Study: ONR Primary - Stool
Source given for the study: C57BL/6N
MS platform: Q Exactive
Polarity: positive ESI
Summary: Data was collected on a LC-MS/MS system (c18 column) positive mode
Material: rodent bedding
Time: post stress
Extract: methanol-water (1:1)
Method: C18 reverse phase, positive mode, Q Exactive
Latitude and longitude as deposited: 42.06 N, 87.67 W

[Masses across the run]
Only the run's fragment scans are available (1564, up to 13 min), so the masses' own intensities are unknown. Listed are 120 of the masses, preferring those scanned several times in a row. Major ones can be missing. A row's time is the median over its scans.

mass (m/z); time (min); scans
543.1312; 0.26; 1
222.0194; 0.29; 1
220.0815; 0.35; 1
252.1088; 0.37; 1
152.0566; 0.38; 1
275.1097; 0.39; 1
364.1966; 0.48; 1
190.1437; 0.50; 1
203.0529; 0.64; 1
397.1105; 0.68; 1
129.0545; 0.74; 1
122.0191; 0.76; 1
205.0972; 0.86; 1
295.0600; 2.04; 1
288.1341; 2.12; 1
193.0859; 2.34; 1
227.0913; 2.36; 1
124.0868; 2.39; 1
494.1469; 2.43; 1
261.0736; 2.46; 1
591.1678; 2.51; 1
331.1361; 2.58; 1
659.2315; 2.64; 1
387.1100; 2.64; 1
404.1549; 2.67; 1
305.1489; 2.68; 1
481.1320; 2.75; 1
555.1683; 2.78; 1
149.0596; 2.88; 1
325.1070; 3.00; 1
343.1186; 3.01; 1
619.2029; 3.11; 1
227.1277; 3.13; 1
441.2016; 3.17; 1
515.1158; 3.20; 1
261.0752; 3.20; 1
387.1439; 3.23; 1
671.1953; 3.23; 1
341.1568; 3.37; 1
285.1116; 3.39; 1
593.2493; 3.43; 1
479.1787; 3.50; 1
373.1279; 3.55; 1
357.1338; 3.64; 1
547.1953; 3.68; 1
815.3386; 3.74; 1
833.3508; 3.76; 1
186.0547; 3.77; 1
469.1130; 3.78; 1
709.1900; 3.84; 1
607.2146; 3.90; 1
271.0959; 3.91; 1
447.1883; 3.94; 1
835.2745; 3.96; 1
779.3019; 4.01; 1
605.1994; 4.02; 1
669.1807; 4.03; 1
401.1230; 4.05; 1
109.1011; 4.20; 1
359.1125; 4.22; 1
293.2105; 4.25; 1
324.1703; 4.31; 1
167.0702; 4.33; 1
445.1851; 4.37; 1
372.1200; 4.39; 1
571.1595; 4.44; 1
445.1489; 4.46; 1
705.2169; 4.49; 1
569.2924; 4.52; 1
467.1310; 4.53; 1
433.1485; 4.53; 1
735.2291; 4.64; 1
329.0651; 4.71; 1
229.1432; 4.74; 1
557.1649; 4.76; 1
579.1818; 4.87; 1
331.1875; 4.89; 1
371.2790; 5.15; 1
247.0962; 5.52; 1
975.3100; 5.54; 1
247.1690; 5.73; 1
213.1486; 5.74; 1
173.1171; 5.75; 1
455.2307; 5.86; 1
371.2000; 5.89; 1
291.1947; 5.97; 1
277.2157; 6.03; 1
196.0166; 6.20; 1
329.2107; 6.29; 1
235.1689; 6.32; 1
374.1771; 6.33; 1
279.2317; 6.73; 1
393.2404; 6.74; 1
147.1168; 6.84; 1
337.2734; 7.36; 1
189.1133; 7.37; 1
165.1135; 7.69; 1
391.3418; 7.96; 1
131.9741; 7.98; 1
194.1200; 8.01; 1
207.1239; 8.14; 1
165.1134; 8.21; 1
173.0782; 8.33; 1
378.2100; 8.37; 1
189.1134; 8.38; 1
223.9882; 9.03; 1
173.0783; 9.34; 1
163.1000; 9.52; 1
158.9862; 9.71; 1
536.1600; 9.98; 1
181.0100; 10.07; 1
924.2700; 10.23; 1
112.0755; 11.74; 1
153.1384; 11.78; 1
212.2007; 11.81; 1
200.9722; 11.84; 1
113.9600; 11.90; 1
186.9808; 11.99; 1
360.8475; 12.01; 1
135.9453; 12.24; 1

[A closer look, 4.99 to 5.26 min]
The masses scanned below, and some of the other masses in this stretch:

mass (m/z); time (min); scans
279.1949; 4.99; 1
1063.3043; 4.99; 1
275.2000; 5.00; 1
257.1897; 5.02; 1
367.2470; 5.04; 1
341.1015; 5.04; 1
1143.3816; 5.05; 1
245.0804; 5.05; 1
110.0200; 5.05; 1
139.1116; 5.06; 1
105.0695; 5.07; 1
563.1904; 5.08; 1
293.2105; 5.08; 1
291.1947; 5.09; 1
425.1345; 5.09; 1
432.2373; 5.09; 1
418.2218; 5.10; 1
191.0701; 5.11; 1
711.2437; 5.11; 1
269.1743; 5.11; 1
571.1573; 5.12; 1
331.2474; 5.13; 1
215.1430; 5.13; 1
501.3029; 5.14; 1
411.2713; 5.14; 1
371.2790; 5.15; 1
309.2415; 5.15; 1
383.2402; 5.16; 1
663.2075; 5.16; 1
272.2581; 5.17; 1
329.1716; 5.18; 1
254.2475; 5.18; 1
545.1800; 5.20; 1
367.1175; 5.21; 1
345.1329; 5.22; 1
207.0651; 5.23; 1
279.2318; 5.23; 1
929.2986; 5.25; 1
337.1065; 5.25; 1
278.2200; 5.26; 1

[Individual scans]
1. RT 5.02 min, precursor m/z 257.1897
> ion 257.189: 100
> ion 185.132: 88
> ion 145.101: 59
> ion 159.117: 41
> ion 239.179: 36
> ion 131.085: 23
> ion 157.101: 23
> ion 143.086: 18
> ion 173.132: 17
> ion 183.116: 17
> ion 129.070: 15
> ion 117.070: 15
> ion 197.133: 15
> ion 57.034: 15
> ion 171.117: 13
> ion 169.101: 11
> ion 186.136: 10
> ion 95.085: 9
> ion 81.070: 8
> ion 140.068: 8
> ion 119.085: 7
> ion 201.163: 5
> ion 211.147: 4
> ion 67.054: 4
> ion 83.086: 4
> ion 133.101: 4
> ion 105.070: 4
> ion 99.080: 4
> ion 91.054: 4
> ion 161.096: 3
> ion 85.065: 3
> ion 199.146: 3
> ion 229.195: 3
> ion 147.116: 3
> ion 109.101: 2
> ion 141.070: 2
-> Ion formula C18H25O+; adduct and structure open. (p = 1.00).
Annotated peaks: 57.034 = C3H5O+ | 67.054 = C5H7+ loss of C13H18O | 81.070 = C6H9+ loss of C12H16O | 83.086 = C6H11+ loss of C12H14O | 91.054 = C7H7+ loss of C11H18O | 95.085 = C7H11+ loss of C11H14O | 99.080 = C6H11O+ loss of C12H14 | 105.070 = C8H9+ loss of C10H16O | 117.070 = C9H9+ loss of C9H16O | 119.085 = C9H11+ loss of C9H14O | 129.070 = C10H9+ loss of C8H16O | 131.085 = C10H11+ loss of C8H14O | 133.101 = C10H13+ loss of C8H12O | 143.086 = C11H11+ loss of C7H14O | 145.101 = C11H13+ loss of C7H12O | 157.101 = C12H13+ loss of C6H12O | 159.117 = C12H15+ loss of C6H10O | 169.101 = C13H13+ loss of C5H12O | 171.117 = C13H15+ loss of C5H10O | 173.132 = C13H17+ loss of C5H8O | 183.116 = C14H15+ loss of C4H10O | 185.132 = C14H17+ loss of C4H8O | 197.133 = C15H17+ loss of C3H8O | 201.163 = C15H21+ loss of C3H4O | 211.147 = C16H19+ loss of C2H6O | 239.179 = C18H23+ loss of H2O | 257.189 = C18H25O+ precursor

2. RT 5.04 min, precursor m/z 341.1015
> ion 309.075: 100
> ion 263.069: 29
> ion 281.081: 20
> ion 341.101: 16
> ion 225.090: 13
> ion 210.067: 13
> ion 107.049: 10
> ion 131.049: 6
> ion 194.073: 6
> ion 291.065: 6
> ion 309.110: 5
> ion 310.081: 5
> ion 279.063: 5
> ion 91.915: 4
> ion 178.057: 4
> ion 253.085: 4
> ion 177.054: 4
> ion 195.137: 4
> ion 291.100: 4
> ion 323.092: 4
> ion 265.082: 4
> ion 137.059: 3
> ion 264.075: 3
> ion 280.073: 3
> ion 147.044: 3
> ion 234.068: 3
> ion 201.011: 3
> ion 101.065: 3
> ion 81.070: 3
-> Ion C19H17O6+, likely [M+H]+ of C19H16O6; structure open. (p = 0.77).
Annotated peaks: 107.049 = C7H7O+ | 131.049 = C9H7O+ | 177.054 = C10H9O3+ loss of C9H8O3 | 210.067 = C14H10O2+• | 225.090 = C15H13O2+ loss of C4H4O4 | 253.085 = C16H13O3+ loss of C3H4O3 | 263.069 = C17H11O3+ loss of C2H6O3 | 281.081 = C17H13O4+ loss of C2H4O2 | 291.065 = C18H11O4+ | 309.075 = C18H13O5+ loss of CH4O | 341.101 = C19H17O6+ precursor

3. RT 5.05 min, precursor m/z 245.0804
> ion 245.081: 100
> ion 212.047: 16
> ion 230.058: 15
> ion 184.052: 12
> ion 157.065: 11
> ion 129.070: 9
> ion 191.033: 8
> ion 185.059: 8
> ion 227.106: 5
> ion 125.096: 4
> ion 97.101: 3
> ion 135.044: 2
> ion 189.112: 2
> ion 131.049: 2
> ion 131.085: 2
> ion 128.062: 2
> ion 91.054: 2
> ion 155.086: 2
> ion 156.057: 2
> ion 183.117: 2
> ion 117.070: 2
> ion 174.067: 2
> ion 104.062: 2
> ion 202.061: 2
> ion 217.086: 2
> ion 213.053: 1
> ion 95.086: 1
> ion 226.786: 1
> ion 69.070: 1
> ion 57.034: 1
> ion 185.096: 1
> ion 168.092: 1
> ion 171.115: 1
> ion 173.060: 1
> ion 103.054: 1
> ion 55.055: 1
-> Ion formula C14H13O4+; adduct and structure open. (p = 1.00).
Annotated peaks: 55.055 = C4H7+ loss of C10H6O4 | 57.034 = C3H5O+ loss of C11H8O3 | 91.054 = C7H7+ loss of C7H6O4 | 103.054 = C8H7+ loss of C6H6O4 | 104.062 = C8H8+• | 117.070 = C9H9+ loss of C5H4O4 | 128.062 = C10H8+• | 129.070 = C10H9+ loss of C4H4O4 | 131.049 = C9H7O+ loss of C5H6O3 | 131.085 = C10H11+ loss of C4H2O4 | 135.044 = C8H7O2+ loss of C6H6O2 | 155.086 = C12H11+ loss of C2H2O4 | 156.057 = C11H8O+• | 157.065 = C11H9O+ loss of C3H4O3 | 173.060 = C11H9O2+ loss of C3H4O2 | 174.067 = C11H10O2+• | 184.052 = C12H8O2+• | 185.059 = C12H9O2+ loss of C2H4O2 | 191.033 = C10H7O4+ loss of C4H6 | 212.047 = C13H8O3+• | 217.086 = C13H13O3+ loss of CO | 230.058 = C13H10O4+• | 245.081 = C14H13O4+ precursor

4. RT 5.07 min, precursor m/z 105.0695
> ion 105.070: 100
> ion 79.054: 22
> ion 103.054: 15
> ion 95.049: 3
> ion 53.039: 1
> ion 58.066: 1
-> Ion formula C8H9+; adduct and structure open. May be an in-source fragment. (p = 1.00).
Annotated peaks: 53.039 = C4H5+ loss of C4H4 | 79.054 = C6H7+ loss of C2H2 | 105.070 = C8H9+ precursor

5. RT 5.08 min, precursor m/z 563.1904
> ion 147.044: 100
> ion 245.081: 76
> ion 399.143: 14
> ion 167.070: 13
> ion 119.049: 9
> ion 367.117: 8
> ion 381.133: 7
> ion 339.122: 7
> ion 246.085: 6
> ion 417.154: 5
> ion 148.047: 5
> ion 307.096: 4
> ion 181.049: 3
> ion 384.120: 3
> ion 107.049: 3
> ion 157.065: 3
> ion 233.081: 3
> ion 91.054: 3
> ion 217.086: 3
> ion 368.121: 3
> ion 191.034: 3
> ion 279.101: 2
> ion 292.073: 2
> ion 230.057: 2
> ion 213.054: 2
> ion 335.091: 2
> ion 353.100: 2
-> Ion formula C31H31O10+; adduct and structure open. (p = 0.95).
Annotated peaks: 119.049 = C8H7O+ | 147.044 = C9H7O2+ | 167.070 = C9H11O3+ | 245.081 = C14H13O4+ | 307.096 = C19H15O4+ | 339.122 = C20H19O5+ | 367.117 = C21H19O6+ loss of C10H12O4 | 381.133 = C22H21O6+ loss of C9H10O4 | 399.143 = C22H23O7+ loss of C9H8O3 | 417.154 = C22H25O8+ loss of C9H6O2
Structure candidates for C31H30O10 [M+H]+, most likely first: COC(=O)C=Cc1cc(OC)c2c(c1)C(COC(=O)C=Cc1ccc(O)cc1)C(c1cc(OC)c(O)c(OC)c1)O2 (in silico) (0.08) | COc1cc(C=C(C=O)C(=Cc2cc(OC)c(O)c(OC)c2)COC(=O)C=Cc2ccc(O)cc2)cc(OC)c1O (in silico) (0.06) | none of these (0.86)

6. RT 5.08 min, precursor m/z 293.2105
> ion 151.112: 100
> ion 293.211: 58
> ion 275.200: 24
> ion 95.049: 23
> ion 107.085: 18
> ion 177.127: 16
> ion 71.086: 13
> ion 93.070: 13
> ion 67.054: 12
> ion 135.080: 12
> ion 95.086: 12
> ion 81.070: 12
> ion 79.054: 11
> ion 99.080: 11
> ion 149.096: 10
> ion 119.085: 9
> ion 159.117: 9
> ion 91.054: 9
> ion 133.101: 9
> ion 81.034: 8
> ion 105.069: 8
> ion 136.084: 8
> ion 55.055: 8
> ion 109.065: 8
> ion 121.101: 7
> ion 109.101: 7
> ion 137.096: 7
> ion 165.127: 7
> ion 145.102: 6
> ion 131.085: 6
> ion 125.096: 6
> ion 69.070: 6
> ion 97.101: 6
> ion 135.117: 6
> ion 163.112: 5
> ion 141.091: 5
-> Ion formula C18H29O3+; adduct and structure open. (p = 1.00).
Annotated peaks: 55.055 = C4H7+ | 67.054 = C5H7+ | 69.070 = C5H9+ | 71.086 = C5H11+ | 79.054 = C6H7+ | 81.034 = C5H5O+ | 81.070 = C6H9+ | 91.054 = C7H7+ | 93.070 = C7H9+ | 95.049 = C6H7O+ loss of C12H22O2 | 95.086 = C7H11+ loss of C11H18O3 | 97.101 = C7H13+ loss of C11H16O3 | 99.080 = C6H11O+ loss of C12H18O2 | 105.069 = C8H9+ loss of C10H20O3 | 107.085 = C8H11+ loss of C10H18O3 | 109.065 = C7H9O+ loss of C11H20O2 | 109.101 = C8H13+ loss of C10H16O3 | 119.085 = C9H11+ loss of C9H18O3 | 121.101 = C9H13+ loss of C9H16O3 | 125.096 = C8H13O+ loss of C10H16O2 | 131.085 = C10H11+ loss of C8H18O3 | 133.101 = C10H13+ loss of C8H16O3 | 135.080 = C9H11O+ loss of C9H18O2 | 135.117 = C10H15+ loss of C8H14O3 | 137.096 = C9H13O+ loss of C9H16O2 | 141.091 = C8H13O2+ loss of C10H16O | 145.102 = C11H13+ loss of C7H16O3 | 149.096 = C10H13O+ loss of C8H16O2 | 151.112 = C10H15O+ loss of C8H14O2 | 159.117 = C12H15+ loss of C6H14O3 | 163.112 = C11H15O+ loss of C7H14O2 | 165.127 = C11H17O+ loss of C7H12O2 | 177.127 = C12H17O+ loss of C6H12O2 | 275.200 = C18H27O2+ loss of H2O | 293.211 = C18H29O3+ precursor

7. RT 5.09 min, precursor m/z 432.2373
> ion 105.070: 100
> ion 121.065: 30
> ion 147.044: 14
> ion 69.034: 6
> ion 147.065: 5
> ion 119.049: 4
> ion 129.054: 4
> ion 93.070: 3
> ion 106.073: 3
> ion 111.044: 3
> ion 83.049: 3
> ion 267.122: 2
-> Ion C24H34NO6+, likely [M+NH4]+ of C24H30O6; structure open. (p = 0.97).
Annotated peaks: 69.034 = C4H5O+ | 105.070 = C8H9+ | 119.049 = C8H7O+ | 121.065 = C8H9O+ | 129.054 = C6H9O3+ | 147.044 = C9H7O2+ | 147.065 = C6H11O4+

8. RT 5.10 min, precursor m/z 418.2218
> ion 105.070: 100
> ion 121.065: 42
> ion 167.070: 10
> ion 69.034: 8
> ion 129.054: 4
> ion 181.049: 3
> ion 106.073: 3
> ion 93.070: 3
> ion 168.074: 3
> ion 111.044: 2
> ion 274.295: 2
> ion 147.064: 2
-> Formula only (level 4): C22H29N5O2, [M+Na]+.
Annotated peaks: 69.034 = C4H5O+ | 105.070 = C8H9+ | 121.065 = C8H9O+ | 167.070 = C10H10NNa+•

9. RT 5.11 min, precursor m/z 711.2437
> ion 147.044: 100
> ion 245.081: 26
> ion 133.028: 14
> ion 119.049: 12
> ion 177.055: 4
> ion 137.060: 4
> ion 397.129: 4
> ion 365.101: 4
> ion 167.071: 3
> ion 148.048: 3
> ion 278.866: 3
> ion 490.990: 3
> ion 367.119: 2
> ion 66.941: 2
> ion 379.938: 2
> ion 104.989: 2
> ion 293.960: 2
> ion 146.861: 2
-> Ranked ion formulas (unconfirmed): C26H44N2NaO19+, score 0.12.

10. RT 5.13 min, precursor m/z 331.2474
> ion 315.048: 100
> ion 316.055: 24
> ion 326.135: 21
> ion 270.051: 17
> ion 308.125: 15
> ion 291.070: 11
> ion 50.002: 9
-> Ion formula probably C18H35O5+. This scan alone may not settle the call.

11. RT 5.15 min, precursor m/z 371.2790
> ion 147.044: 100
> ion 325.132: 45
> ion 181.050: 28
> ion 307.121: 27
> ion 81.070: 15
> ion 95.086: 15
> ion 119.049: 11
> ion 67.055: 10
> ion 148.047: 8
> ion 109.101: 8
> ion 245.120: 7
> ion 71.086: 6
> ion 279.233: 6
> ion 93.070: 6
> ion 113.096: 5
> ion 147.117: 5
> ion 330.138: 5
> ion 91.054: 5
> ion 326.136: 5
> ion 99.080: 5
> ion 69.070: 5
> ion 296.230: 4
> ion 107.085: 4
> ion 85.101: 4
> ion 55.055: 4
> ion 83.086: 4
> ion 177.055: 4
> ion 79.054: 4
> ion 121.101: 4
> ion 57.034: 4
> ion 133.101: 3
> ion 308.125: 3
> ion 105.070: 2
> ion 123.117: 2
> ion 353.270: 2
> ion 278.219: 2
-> Ion formula C21H39O5+; adduct and structure open. This scan alone may not settle the call. (p = 0.94).
Annotated peaks: 55.055 = C4H7+ | 67.055 = C5H7+ | 69.070 = C5H9+ | 71.086 = C5H11+ | 81.070 = C6H9+ | 85.101 = C6H13+ | 91.054 = C7H7+ | 93.070 = C7H9+ | 95.086 = C7H11+ | 99.080 = C6H11O+ | 107.085 = C8H11+ | 109.101 = C8H13+ | 113.096 = C7H13O+ | 119.049 = C8H7O+ | 147.044 = C9H7O2+ | 147.117 = C11H15+ | 279.233 = C18H31O2+ loss of C3H8O3

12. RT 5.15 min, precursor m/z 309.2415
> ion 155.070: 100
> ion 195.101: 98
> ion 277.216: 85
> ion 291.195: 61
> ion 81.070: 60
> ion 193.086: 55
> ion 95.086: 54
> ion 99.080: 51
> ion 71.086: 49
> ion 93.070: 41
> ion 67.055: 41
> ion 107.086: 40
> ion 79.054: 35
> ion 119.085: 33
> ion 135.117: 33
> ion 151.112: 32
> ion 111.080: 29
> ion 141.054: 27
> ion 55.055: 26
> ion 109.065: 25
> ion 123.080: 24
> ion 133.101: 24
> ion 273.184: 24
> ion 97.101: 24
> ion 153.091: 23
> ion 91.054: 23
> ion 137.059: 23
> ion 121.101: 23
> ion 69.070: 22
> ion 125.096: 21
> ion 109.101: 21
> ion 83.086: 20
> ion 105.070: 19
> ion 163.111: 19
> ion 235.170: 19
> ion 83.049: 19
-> Ion formula probably C19H33O3+. (p = 0.80).
Annotated peaks: 55.055 = C4H7+ | 67.055 = C5H7+ | 69.070 = C5H9+ | 71.086 = C5H11+ | 79.054 = C6H7+ | 81.070 = C6H9+ | 83.049 = C5H7O+ | 83.086 = C6H11+ | 91.054 = C7H7+ | 93.070 = C7H9+ | 95.086 = C7H11+ | 97.101 = C7H13+ | 99.080 = C6H11O+ | 105.070 = C8H9+ | 107.086 = C8H11+ | 109.065 = C7H9O+ | 109.101 = C8H13+ | 111.080 = C7H11O+ loss of C12H22O2 | 119.085 = C9H11+ loss of C10H22O3 | 121.101 = C9H13+ loss of C10H20O3 | 123.080 = C8H11O+ loss of C11H22O2 | 125.096 = C8H13O+ loss of C11H20O2 | 133.101 = C10H13+ loss of C9H20O3 | 135.117 = C10H15+ loss of C9H18O3 | 137.059 = C8H9O2+ loss of C11H24O | 141.054 = C7H9O3+ loss of C12H24 | 151.112 = C10H15O+ loss of C9H18O2 | 153.091 = C9H13O2+ loss of C10H20O | 155.070 = C8H11O3+ loss of C11H22 | 163.111 = C11H15O+ loss of C8H18O2 | 195.101 = C11H15O3+ loss of C8H18 | 235.170 = C15H23O2+ loss of C4H10O | 277.216 = C18H29O2+ loss of CH4O

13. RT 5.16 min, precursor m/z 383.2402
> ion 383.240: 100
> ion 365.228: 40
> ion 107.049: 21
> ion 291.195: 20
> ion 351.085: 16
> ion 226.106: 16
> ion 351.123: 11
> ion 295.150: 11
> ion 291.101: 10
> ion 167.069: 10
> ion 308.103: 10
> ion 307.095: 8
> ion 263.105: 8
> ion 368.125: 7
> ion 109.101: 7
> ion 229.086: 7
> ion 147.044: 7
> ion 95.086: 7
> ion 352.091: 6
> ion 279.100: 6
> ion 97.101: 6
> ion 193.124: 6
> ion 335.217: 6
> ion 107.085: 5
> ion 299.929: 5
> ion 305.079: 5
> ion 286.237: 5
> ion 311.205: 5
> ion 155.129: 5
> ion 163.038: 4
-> Ion formula probably C19H36NaO6+.

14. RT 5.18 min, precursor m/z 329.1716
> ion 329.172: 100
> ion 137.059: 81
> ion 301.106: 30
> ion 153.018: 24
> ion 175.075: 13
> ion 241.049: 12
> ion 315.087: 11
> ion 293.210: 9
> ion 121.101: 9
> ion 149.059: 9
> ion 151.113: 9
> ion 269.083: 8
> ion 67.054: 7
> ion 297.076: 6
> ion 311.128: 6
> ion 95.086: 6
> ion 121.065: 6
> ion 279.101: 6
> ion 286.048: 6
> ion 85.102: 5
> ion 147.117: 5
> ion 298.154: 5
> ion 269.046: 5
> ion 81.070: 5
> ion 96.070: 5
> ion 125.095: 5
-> Ion formula probably C18H26NaO4+. This ion alone may not settle the call. (p = 0.65).
Annotated peaks: 67.054 = C5H7+ | 81.070 = C6H9+ | 95.086 = C7H11+ | 121.065 = C8H9O+ | 121.101 = C9H13+ | 125.095 = C8H13O+ | 137.059 = C8H9O2+ loss of C10H17NaO2 | 147.117 = C11H15+ loss of C7H11NaO4 | 149.059 = C9H9O2+ loss of C9H17NaO2 | 153.018 = C7H5O4+ loss of C11H21Na | 175.075 = C11H11O2+ loss of C7H15NaO2 | 329.172 = C18H26NaO4+ precursor

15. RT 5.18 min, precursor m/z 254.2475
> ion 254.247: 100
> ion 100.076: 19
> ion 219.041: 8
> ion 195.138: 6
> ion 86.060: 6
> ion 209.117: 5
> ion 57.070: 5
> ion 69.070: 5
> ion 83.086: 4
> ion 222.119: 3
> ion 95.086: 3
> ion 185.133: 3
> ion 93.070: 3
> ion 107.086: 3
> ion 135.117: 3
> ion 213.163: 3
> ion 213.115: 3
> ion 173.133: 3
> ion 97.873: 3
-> Ion formula probably C16H32NO+. (p = 0.90).
Annotated peaks: 57.070 = C4H9+ loss of C12H23NO | 69.070 = C5H9+ loss of C11H23NO | 83.086 = C6H11+ loss of C10H21NO | 86.060 = C4H8NO+ loss of C12H24 | 93.070 = C7H9+ | 95.086 = C7H11+ loss of C9H21NO | 100.076 = C5H10NO+ loss of C11H22 | 107.086 = C8H11+ | 135.117 = C10H15+ | 254.247 = C16H32NO+ precursor

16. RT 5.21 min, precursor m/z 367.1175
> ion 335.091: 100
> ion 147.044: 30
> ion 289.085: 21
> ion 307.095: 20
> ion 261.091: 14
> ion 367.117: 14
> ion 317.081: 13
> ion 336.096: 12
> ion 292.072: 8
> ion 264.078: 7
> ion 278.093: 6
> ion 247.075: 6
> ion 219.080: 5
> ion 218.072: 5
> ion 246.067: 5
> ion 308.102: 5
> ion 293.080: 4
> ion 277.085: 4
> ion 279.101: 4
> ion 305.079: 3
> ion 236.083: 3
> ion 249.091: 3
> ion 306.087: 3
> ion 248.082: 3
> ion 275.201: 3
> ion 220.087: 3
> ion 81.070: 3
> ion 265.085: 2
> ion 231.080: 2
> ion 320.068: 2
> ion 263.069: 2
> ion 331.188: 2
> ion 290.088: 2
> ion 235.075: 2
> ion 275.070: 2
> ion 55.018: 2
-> Ion formula C21H19O6+; adduct and structure open. (p = 0.99).
Annotated peaks: 147.044 = C9H7O2+ | 219.080 = C16H11O+ loss of C5H8O5 | 247.075 = C17H11O2+ loss of C4H8O4 | 261.091 = C18H13O2+ loss of C3H6O4 | 289.085 = C19H13O3+ loss of C2H6O3 | 293.080 = C18H13O4+ loss of C3H6O2 | 307.095 = C19H15O4+ loss of C2H4O2 | 317.081 = C20H13O4+ | 335.091 = C20H15O5+ loss of CH4O | 367.117 = C21H19O6+ precursor

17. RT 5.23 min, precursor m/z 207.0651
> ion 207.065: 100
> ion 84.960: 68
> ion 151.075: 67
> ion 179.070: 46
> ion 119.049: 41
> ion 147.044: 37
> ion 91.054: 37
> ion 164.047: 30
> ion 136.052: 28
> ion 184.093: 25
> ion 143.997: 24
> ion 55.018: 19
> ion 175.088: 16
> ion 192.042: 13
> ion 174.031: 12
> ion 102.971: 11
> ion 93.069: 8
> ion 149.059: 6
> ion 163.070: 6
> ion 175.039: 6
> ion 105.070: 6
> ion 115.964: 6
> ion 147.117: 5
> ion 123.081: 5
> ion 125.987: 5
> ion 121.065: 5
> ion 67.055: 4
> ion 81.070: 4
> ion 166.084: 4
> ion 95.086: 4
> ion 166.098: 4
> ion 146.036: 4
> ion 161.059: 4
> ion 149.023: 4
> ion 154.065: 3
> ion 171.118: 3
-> Ion formula probably C11H11O4+. (p = 0.71).
Annotated peaks: 55.018 = C3H3O+ loss of C8H8O3 | 67.055 = C5H7+ loss of C6H4O4 | 91.054 = C7H7+ loss of C4H4O4 | 93.069 = C7H9+ loss of C4H2O4 | 105.070 = C8H9+ loss of C3H2O4 | 119.049 = C8H7O+ loss of C3H4O3 | 121.065 = C8H9O+ loss of C3H2O3 | 123.081 = C8H11O+ loss of C3O3 | 136.052 = C8H8O2+• | 147.044 = C9H7O2+ loss of C2H4O2 | 149.023 = C8H5O3+ loss of C3H6O | 149.059 = C9H9O2+ loss of C2H2O2 | 151.075 = C9H11O2+ loss of C2O2 | 161.059 = C10H9O2+ loss of CH2O2 | 164.047 = C9H8O3+• | 174.031 = C10H6O3+• | 175.039 = C10H7O3+ loss of CH4O | 179.070 = C10H11O3+ loss of CO | 192.042 = C10H8O4+• | 207.065 = C11H11O4+ precursor

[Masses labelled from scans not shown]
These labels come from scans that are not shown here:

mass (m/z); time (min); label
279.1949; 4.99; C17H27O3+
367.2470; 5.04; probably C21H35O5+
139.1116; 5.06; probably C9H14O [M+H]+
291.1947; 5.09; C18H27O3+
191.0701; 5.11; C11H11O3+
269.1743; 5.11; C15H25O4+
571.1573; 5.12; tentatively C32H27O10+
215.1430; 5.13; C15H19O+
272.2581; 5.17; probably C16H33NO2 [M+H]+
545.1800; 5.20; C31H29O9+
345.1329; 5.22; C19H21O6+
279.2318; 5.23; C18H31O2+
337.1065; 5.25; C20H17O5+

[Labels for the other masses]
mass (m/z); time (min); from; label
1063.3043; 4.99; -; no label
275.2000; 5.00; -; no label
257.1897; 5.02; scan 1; C18H25O+
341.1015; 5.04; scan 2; probably C19H16O6 [M+H]+
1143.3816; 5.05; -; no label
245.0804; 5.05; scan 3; C14H13O4+
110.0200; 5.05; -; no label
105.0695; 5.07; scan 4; C8H9+
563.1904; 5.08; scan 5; C31H31O10+
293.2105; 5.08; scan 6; C18H29O3+
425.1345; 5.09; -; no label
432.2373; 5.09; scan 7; probably C24H30O6 [M+NH4]+
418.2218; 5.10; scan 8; probably C22H29N5O2 [M+Na]+
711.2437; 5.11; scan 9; no label
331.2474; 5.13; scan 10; tentatively C18H35O5+
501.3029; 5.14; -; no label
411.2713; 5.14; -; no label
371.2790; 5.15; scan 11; probably C21H39O5+
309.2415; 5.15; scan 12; tentatively C19H33O3+
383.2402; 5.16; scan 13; tentatively C19H36NaO6+
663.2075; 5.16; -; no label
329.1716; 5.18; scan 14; tentatively C18H26NaO4+
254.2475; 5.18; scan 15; tentatively C16H32NO+
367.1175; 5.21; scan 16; C21H19O6+
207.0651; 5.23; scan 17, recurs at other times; tentatively C11H11O4+ (perhaps background, or a peak's tail)
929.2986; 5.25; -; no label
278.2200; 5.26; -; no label